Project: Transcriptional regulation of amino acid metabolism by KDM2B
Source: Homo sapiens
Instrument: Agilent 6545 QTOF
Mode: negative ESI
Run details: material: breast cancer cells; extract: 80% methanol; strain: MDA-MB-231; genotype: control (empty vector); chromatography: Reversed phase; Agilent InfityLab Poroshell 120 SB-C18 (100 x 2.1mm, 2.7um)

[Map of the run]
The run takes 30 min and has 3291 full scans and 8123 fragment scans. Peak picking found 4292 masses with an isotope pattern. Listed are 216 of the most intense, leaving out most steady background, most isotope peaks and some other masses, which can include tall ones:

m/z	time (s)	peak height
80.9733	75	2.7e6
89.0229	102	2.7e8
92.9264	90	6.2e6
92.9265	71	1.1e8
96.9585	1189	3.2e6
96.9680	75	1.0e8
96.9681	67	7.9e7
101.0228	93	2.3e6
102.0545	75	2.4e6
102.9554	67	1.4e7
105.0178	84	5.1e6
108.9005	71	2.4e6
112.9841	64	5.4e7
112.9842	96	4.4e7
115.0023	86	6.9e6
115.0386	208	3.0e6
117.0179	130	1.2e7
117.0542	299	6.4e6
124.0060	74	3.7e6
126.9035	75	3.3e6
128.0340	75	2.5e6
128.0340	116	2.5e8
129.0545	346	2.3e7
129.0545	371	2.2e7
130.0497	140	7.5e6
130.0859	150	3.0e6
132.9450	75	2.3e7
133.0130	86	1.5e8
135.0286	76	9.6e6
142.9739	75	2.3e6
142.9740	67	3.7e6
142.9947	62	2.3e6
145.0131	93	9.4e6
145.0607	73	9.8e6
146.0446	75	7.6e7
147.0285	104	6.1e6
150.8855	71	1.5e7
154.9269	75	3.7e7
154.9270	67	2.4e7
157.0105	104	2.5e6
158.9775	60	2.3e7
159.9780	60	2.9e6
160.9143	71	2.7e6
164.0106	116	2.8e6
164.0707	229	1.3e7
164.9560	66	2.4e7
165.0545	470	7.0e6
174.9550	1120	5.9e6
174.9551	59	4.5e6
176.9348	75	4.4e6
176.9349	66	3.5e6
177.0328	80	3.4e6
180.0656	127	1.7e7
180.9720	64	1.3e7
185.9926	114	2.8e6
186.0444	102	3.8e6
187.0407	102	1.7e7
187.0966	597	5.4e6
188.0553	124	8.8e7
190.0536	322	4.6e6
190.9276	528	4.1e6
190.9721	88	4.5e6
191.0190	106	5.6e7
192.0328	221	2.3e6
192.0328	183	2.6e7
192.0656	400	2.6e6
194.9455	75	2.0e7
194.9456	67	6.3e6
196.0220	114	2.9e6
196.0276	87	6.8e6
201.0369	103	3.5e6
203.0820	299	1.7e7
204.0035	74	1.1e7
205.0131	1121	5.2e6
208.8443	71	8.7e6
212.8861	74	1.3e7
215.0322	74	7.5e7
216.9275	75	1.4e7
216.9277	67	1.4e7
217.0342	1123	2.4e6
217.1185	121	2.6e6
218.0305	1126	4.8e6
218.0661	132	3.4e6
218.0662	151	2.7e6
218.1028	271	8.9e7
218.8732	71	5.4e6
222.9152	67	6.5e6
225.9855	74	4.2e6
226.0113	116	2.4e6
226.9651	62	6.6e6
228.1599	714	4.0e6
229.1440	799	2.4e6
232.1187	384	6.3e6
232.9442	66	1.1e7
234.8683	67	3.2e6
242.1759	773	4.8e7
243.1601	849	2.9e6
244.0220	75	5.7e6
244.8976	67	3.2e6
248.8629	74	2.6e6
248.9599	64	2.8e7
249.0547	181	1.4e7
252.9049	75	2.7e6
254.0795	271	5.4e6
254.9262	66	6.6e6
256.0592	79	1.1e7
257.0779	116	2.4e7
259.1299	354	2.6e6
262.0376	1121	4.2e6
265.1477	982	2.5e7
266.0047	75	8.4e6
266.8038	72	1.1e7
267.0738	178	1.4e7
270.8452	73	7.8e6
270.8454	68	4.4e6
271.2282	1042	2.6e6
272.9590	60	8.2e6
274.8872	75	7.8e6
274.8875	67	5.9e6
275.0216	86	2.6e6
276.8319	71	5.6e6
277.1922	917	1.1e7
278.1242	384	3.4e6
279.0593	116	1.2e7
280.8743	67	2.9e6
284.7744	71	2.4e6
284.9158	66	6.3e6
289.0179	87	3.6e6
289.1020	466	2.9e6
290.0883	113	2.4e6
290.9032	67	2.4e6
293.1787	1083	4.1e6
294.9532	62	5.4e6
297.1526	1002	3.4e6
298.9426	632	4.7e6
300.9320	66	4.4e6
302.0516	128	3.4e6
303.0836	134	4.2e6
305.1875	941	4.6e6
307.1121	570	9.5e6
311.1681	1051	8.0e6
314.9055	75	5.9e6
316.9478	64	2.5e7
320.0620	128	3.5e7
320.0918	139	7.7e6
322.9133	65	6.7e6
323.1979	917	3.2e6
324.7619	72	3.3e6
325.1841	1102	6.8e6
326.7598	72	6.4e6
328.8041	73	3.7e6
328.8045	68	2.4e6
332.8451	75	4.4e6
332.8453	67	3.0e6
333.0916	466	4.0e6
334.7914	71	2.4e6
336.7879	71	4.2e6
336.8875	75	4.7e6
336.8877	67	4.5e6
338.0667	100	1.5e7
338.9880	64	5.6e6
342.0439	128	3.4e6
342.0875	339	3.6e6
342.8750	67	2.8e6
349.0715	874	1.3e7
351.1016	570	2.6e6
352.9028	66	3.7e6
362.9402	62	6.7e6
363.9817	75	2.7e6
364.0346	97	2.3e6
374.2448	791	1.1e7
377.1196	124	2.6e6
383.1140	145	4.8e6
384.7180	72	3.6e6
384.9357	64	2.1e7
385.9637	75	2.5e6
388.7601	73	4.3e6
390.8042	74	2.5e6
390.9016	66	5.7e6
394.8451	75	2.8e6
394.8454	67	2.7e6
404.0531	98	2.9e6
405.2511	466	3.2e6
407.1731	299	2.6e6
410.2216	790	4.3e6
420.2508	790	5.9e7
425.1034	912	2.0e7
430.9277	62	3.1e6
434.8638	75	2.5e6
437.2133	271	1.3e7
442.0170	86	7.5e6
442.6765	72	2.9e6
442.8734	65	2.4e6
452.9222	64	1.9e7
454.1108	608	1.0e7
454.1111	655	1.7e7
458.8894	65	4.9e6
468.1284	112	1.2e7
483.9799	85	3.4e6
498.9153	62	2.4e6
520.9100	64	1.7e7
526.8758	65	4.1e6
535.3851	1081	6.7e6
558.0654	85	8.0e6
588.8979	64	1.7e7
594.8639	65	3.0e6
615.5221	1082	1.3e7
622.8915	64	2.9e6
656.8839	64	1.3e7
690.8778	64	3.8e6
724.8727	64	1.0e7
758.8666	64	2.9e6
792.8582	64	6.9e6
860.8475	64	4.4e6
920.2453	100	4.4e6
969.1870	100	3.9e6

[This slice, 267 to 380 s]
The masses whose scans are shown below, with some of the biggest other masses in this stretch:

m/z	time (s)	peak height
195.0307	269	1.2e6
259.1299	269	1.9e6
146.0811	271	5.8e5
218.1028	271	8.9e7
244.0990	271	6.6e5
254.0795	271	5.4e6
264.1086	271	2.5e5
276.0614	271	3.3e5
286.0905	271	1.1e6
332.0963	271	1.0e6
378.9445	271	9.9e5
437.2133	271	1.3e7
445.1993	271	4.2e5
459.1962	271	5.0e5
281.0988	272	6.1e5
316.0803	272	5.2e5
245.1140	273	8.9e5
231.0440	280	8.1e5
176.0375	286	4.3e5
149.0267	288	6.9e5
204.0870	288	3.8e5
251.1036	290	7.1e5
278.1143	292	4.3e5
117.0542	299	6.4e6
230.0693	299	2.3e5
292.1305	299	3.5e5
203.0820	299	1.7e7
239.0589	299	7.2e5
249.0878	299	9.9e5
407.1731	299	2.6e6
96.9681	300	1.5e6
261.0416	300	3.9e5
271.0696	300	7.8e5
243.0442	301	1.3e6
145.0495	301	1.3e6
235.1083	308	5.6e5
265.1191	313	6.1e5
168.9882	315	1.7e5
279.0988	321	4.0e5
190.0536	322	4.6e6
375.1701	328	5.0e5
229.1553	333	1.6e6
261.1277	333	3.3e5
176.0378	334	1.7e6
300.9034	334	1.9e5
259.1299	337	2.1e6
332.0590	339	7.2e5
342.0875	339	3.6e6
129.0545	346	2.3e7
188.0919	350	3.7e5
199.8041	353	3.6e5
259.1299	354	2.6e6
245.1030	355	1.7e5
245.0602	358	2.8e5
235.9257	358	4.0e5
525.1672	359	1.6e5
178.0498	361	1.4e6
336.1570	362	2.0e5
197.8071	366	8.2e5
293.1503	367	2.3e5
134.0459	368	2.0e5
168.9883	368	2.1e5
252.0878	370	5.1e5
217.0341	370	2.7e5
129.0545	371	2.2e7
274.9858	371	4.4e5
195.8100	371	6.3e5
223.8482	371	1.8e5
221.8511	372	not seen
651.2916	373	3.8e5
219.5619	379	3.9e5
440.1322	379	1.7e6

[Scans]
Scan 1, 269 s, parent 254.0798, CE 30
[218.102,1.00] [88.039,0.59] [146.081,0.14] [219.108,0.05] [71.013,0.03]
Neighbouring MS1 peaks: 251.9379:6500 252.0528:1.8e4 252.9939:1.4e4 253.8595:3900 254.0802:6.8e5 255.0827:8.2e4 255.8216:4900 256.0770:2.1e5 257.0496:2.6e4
C9H17NO5, seen as [M+Cl]-; assigned to pantothenic acid, CC(C)(CO)C(O)C(=O)NCCC(=O)O.
Candidates for C9H17NO5 [M+Cl]-, with the chance of each: pantothenic acid, CC(C)(CO)C(O)C(=O)NCCC(=O)O 97%; other 3%
Peaks: 218.102 = C9H16NO5- (HCl lost); 146.081 = C6H12NO3- (piece *NC(=O)C(O)C(C)(C)CO); 88.039 = C3H6NO2-

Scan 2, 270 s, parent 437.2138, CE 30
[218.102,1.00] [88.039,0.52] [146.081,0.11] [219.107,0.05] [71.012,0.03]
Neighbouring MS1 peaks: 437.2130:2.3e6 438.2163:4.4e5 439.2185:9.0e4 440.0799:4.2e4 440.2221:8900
Comes out with scan 1, and together they fit one molecule, C9H17NO5, as [M+Cl]- there and [2M-H]- here. The ion is then C18H33N2O10-.
Peaks: 218.102 = C9H16NO5-; 146.081 = C6H12NO3-; 88.039 = C3H6NO2-

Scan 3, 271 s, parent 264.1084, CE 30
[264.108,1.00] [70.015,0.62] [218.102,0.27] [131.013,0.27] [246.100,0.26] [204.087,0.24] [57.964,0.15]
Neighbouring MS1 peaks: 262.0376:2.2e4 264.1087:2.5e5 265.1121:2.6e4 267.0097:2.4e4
Comes out with scan 1, and the two masses fit one molecule, C9H17NO5, as [M+Cl]- there and [M+HCOO]- here. So this ion is probably C10H18NO7-.

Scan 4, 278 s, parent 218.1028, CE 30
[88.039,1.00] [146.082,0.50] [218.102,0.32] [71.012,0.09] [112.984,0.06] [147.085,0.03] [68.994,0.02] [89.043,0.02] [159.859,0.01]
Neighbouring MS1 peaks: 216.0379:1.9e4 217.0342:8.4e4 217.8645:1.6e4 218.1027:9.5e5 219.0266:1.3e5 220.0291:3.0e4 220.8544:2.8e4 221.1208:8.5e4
Comes out with scan 1, and the two masses fit one molecule, C9H17NO5, as [M+Cl]- there and [M-H]- here. C9H17NO5, seen as [M-H]-; assigned to pantothenic acid, CC(C)(CO)C(O)C(=O)NCCC(=O)O. Class: Organooxygen compounds.
Candidates for C9H17NO5 [M-H]-, with the chance of each: pantothenic acid, CC(C)(CO)C(O)C(=O)NCCC(=O)O 97%; other 3%
Peaks: 218.102 = C9H16NO5- (precursor); 146.082 = C6H12NO3- (piece *NC(=O)C(O)C(C)(C)CO); 88.039 = C3H6NO2-; 71.012 = C3H3O2-

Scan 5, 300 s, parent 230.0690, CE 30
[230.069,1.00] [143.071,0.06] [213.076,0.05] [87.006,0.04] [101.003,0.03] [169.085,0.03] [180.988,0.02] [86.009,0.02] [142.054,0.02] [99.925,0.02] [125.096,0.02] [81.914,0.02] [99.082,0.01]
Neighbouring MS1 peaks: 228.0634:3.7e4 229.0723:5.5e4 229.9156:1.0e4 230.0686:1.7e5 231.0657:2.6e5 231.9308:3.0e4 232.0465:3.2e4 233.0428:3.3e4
No confident match or formula.

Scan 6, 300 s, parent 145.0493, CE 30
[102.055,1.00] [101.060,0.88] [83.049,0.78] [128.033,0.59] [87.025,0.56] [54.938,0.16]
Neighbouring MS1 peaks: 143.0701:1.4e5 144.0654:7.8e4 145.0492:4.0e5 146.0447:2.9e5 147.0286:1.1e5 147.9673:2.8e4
Precursor loses CO2 to 101.060.

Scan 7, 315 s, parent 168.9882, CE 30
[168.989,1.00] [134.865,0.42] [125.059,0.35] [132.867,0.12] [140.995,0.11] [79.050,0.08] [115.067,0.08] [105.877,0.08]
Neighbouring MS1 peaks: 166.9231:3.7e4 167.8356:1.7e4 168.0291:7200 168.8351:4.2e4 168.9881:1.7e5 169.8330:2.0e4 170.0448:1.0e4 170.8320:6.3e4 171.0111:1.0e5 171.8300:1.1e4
Likely inorganic or metal-containing ion. This scan alone may not settle the call.

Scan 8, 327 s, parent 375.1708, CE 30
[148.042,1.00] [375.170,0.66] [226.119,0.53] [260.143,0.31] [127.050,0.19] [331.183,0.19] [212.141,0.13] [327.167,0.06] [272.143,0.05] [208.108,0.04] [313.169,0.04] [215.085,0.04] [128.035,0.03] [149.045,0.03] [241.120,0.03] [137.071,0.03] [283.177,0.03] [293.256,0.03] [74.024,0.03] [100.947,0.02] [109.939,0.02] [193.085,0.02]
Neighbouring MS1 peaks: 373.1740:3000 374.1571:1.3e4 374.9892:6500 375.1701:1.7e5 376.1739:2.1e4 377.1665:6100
Composition C15H27N4O5S-; not identified further.
Peaks: 375.170 = C15H27N4O5S- (precursor); 313.169 = C14H25N4O2S- (CH2O3 lost); 226.119 = C12H18O4-•; 215.085 = C9H15N2O2S-; 208.108 = C10H14N3O2-; 148.042 = C5H10NO2S-; 127.050 = C5H7N2O2-

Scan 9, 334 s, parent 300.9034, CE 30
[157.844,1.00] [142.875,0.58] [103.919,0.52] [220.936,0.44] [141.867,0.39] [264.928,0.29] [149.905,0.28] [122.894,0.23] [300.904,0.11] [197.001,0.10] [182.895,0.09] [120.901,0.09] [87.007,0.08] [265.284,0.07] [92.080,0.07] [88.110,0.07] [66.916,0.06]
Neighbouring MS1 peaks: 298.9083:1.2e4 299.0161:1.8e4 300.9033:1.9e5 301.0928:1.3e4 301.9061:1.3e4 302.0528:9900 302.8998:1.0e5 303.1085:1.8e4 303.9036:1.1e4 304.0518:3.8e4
Likely inorganic or metal-containing ion.

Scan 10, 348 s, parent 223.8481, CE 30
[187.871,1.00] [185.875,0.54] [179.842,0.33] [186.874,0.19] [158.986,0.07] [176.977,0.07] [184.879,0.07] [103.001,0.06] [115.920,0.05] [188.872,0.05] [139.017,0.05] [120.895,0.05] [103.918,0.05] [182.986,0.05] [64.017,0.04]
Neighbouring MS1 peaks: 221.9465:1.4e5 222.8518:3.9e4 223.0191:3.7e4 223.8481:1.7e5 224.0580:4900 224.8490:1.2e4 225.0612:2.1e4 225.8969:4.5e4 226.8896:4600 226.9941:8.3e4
Likely inorganic or metal-containing ion.

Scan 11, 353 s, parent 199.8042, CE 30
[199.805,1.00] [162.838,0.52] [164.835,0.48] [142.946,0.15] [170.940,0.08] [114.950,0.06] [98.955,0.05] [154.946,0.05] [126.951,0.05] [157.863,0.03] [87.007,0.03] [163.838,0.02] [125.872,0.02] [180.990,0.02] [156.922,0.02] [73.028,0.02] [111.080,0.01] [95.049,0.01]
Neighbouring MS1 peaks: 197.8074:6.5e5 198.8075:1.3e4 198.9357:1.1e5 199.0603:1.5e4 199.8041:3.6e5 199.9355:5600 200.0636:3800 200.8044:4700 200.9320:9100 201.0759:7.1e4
Likely inorganic or metal-containing ion.

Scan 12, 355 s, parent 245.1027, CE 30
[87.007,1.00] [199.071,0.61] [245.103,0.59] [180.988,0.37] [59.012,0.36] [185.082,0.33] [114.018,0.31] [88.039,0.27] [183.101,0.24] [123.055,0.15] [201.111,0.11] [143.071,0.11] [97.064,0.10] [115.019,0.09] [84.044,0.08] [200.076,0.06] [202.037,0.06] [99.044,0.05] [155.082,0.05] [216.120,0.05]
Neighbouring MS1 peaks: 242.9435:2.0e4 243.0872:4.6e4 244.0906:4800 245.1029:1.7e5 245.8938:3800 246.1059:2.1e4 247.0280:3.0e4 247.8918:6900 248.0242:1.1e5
Precursor loses CO2 to 201.111.

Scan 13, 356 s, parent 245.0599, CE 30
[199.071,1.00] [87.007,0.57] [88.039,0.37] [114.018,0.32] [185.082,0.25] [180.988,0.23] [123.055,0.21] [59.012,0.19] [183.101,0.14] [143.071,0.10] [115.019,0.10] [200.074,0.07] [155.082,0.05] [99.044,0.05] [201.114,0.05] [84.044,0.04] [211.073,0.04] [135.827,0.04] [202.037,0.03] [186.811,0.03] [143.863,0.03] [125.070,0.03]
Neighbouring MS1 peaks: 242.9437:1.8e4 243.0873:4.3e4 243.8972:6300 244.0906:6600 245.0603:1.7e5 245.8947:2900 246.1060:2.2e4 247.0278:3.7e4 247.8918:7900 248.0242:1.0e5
No annotation.

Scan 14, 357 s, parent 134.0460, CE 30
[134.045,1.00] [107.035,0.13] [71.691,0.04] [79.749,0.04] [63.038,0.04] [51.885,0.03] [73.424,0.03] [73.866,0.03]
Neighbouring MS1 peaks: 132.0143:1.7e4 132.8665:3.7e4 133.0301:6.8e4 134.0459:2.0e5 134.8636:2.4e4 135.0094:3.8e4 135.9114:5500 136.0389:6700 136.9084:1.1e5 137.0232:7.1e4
Best ion formula, uncertain: C4H8NO4-. This scan alone may not settle the call.

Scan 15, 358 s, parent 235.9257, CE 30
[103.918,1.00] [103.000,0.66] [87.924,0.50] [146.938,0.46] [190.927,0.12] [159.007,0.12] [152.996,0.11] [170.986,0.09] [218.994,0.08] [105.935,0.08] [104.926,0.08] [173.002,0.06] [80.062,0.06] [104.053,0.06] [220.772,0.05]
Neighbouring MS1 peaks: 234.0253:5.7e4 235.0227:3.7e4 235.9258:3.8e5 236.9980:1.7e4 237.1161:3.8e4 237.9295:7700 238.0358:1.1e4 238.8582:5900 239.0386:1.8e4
Likely inorganic or metal-containing ion.

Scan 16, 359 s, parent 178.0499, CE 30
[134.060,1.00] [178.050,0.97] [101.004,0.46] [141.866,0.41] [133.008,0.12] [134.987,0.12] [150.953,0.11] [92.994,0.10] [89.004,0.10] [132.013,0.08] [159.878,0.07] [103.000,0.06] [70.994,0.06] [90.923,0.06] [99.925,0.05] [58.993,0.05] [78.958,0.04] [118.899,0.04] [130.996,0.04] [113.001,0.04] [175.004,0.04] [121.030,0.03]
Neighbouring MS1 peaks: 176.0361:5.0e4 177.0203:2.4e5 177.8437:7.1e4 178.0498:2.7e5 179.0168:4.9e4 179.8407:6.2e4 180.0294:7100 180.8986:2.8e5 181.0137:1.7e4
Ion C9H8NO3-, likely [M-H]- of C9H9NO3; structure open.

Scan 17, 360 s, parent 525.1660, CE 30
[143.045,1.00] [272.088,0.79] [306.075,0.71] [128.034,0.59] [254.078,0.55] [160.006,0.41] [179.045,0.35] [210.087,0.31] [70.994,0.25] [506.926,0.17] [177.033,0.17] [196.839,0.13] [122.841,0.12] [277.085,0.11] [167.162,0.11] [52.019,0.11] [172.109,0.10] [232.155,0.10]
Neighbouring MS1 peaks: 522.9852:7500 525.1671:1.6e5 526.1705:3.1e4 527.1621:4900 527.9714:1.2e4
Formula candidates: C22H29N4O9S- 0.10.

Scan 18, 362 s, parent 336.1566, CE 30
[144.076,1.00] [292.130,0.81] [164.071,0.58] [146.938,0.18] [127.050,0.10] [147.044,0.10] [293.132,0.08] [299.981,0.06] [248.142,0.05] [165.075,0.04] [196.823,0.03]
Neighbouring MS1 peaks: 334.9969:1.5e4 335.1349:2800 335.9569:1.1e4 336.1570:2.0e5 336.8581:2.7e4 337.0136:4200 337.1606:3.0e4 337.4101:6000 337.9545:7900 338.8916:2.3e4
Ion C16H22N3O5-, likely [M-H]- of C16H23N3O5; structure open.
Candidates for C16H23N3O5 [M-H]-, with the chance of each: Ala-Thr-Phe, CC(N)C(=O)NC(C(=O)NC(Cc1ccccc1)C(=O)O)C(C)O 50%; Thr-Ala-Phe, CC(NC(=O)C(N)C(C)O)C(=O)NC(Cc1ccccc1)C(=O)O 10%; other 40%
Peaks: 164.071 = C9H10NO2-; 147.044 = C9H7O2-; 144.076 = C5H10N3O2-; 127.050 = C5H7N2O2-

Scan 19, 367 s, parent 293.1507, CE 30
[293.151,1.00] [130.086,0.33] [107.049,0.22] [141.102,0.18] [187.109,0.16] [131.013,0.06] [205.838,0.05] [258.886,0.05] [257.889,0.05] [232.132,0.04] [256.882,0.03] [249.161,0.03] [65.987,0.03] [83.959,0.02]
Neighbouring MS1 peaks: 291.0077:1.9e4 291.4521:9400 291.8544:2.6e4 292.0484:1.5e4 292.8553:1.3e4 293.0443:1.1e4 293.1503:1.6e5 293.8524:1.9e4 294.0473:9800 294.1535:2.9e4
Formula candidates: C15H21N2O4- 0.70. The first would be C15H22N2O4 as [M-H]-. If C15H21N2O4-: assigned product ions: 232.132 C14H18NO2-, 141.102 C7H13N2O-, 130.086 C6H12NO2-, 107.049 C7H7O-.

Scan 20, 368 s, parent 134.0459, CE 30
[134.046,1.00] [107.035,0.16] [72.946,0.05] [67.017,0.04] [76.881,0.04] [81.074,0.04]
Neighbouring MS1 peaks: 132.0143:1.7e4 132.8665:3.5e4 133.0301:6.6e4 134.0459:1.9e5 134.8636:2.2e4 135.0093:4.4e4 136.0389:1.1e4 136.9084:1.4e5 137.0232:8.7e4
Composition C4H8NO4-; not identified further. This scan alone may not settle the call.

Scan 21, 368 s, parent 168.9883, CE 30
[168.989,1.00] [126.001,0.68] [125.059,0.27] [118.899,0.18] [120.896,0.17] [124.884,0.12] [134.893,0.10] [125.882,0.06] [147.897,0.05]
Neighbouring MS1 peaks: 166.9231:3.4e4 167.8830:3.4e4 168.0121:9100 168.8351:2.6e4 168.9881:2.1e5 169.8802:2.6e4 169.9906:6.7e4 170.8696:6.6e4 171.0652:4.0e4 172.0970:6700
Likely inorganic or metal-containing ion. This scan alone may not settle the call.

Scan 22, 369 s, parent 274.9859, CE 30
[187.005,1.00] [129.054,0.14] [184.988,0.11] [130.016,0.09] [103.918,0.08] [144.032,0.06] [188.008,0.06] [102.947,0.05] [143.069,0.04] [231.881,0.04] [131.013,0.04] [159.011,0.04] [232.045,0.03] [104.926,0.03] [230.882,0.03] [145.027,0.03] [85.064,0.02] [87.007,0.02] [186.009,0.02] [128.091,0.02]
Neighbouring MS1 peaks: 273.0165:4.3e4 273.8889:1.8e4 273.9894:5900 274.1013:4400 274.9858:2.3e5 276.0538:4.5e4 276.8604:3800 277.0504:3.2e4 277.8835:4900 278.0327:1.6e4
Formula candidates: C9H7O8S- 0.19.

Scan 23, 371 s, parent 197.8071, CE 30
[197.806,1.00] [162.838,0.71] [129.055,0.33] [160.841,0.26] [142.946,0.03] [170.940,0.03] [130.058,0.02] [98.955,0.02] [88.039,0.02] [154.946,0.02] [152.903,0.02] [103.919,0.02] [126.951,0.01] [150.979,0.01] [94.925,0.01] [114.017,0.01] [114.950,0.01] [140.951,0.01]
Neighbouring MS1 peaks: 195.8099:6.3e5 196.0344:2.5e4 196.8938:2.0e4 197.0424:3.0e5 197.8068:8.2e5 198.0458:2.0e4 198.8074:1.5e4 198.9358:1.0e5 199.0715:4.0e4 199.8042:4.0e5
Likely inorganic or metal-containing ion.

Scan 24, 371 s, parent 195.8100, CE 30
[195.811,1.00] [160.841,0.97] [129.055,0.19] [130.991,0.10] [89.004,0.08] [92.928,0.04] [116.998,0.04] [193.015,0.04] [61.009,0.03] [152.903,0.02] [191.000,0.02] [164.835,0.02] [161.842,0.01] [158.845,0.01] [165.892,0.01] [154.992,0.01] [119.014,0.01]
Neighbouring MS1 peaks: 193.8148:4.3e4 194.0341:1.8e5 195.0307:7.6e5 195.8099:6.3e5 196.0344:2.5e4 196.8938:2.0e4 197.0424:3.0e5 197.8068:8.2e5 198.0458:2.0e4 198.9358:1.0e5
Likely inorganic or metal-containing ion. The spectrum may be mixed.

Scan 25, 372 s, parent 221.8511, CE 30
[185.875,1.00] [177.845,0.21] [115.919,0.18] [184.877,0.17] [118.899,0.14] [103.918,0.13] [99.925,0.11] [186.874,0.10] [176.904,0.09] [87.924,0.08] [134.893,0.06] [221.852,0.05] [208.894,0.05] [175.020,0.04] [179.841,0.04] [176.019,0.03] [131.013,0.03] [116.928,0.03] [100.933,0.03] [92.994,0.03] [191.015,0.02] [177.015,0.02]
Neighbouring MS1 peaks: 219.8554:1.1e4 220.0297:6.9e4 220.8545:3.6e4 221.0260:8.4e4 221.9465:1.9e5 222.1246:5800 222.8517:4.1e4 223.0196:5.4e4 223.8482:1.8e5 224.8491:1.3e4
Likely inorganic or metal-containing ion.

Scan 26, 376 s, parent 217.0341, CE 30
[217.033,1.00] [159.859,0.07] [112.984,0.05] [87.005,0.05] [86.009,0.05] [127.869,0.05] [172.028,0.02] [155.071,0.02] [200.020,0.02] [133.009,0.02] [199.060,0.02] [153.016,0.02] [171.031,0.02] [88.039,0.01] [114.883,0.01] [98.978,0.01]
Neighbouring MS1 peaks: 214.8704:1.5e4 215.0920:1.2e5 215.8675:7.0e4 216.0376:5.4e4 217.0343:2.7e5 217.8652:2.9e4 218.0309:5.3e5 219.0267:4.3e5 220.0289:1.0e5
Precursor loses CH2O2 + H2O to 153.016.

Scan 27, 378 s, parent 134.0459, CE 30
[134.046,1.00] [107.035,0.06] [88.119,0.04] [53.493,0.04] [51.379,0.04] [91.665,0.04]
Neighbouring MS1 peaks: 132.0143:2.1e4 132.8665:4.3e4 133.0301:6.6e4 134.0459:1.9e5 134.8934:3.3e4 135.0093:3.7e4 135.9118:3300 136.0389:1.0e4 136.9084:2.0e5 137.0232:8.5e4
Composition C4H8NO4-; not identified further. This scan alone may not settle the call.

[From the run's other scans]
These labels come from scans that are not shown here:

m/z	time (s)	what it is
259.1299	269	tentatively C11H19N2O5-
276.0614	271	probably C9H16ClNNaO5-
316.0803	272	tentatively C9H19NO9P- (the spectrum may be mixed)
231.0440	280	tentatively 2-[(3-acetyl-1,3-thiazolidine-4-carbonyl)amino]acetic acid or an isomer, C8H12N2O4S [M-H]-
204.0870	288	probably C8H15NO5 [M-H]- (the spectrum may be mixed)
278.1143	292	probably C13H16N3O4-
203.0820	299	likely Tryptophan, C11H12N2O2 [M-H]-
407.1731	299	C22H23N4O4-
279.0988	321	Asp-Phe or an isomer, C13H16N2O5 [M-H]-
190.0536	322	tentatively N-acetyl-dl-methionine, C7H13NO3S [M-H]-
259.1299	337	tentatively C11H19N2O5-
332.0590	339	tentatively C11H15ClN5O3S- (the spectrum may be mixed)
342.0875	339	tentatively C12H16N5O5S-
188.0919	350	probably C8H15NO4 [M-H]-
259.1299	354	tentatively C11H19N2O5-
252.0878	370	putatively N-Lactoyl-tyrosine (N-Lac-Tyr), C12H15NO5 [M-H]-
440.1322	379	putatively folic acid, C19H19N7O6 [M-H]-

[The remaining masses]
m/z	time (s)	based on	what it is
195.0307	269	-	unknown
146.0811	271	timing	probably an in-source fragment of the molecule that gives 218.1028 (pantothenic acid)
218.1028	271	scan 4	pantothenic acid, C9H17NO5 [M-H]-
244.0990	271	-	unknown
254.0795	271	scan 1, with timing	probably [M+Cl]- of the molecule that gives 218.1028 (pantothenic acid)
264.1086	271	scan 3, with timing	probably [M+HCOO]- of the molecule that gives 218.1028 (pantothenic acid)
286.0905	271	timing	probably [M-H+HCOONa]- of the molecule that gives 218.1028 (pantothenic acid)
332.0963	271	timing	probably [M+CF3COO]- of the molecule that gives 218.1028 (pantothenic acid)
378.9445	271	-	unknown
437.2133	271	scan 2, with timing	probably [2M-H]- of the molecule that gives 218.1028 (pantothenic acid)
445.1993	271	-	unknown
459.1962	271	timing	probably [2M+Na-2H]- of the molecule that gives 218.1028 (pantothenic acid)
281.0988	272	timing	probably [M+NO3]- of the molecule that gives 218.1028 (pantothenic acid)
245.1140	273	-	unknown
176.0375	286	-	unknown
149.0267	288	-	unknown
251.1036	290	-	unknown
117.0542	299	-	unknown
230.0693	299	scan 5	unknown
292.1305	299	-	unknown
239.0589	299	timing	probably [M+Cl]- of the molecule that gives 203.0820 (likely Tryptophan)
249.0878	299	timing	probably [M+HCOO]- of the molecule that gives 203.0820 (likely Tryptophan)
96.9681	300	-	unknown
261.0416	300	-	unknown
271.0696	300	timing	probably [M-H+HCOONa]- of the molecule that gives 203.0820 (likely Tryptophan)
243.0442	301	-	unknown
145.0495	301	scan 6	unknown
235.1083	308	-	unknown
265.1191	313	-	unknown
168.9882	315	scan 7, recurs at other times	probably an inorganic or metal-containing ion (perhaps background, or a peak's tail)
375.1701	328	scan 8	C15H27N4O5S-
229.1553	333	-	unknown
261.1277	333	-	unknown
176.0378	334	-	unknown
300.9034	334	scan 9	probably an inorganic or metal-containing ion
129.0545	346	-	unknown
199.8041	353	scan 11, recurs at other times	probably an inorganic or metal-containing ion (perhaps background, or a peak's tail)
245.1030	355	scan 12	unknown
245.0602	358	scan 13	unknown
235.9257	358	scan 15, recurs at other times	probably an inorganic or metal-containing ion (perhaps background, or a peak's tail)
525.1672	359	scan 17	unknown
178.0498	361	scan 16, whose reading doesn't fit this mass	unknown
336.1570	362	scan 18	probably C16H23N3O5 [M-H]-
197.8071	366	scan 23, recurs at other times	probably an inorganic or metal-containing ion (perhaps background, or a peak's tail)
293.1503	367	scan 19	unknown
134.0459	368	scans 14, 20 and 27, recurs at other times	tentatively C4H8NO4- (perhaps background, or a peak's tail)
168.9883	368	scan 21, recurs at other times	probably an inorganic or metal-containing ion (perhaps background, or a peak's tail)
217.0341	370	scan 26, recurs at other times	unknown (perhaps background, or a peak's tail)
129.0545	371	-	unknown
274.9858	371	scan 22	unknown
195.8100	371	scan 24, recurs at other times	probably an inorganic or metal-containing ion (perhaps background, or a peak's tail)
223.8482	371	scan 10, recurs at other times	probably an inorganic or metal-containing ion (perhaps background, or a peak's tail)
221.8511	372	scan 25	probably an inorganic or metal-containing ion (not in the survey scan, so doubtful)
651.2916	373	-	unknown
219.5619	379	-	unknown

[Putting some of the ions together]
- At 271 s, 9 masses probably come from one molecule, pantothenic acid (C9H17NO5): 218.1028 [M-H]-, 264.1086 [M+HCOO]-, 254.0795 [M+Cl]-, 281.0988 [M+NO3]-, 286.0905 [M-H+HCOONa]-, 332.0963 [M+CF3COO]-, 437.2133 [2M-H]-, 459.1962 [2M+Na-2H]- and 146.0811 fragment.
- At 299 s, 4 masses probably come from one molecule, likely Tryptophan (C11H12N2O2): 203.0820 [M-H]-, 249.0878 [M+HCOO]-, 239.0589 [M+Cl]- and 271.0696 [M-H+HCOONa]-.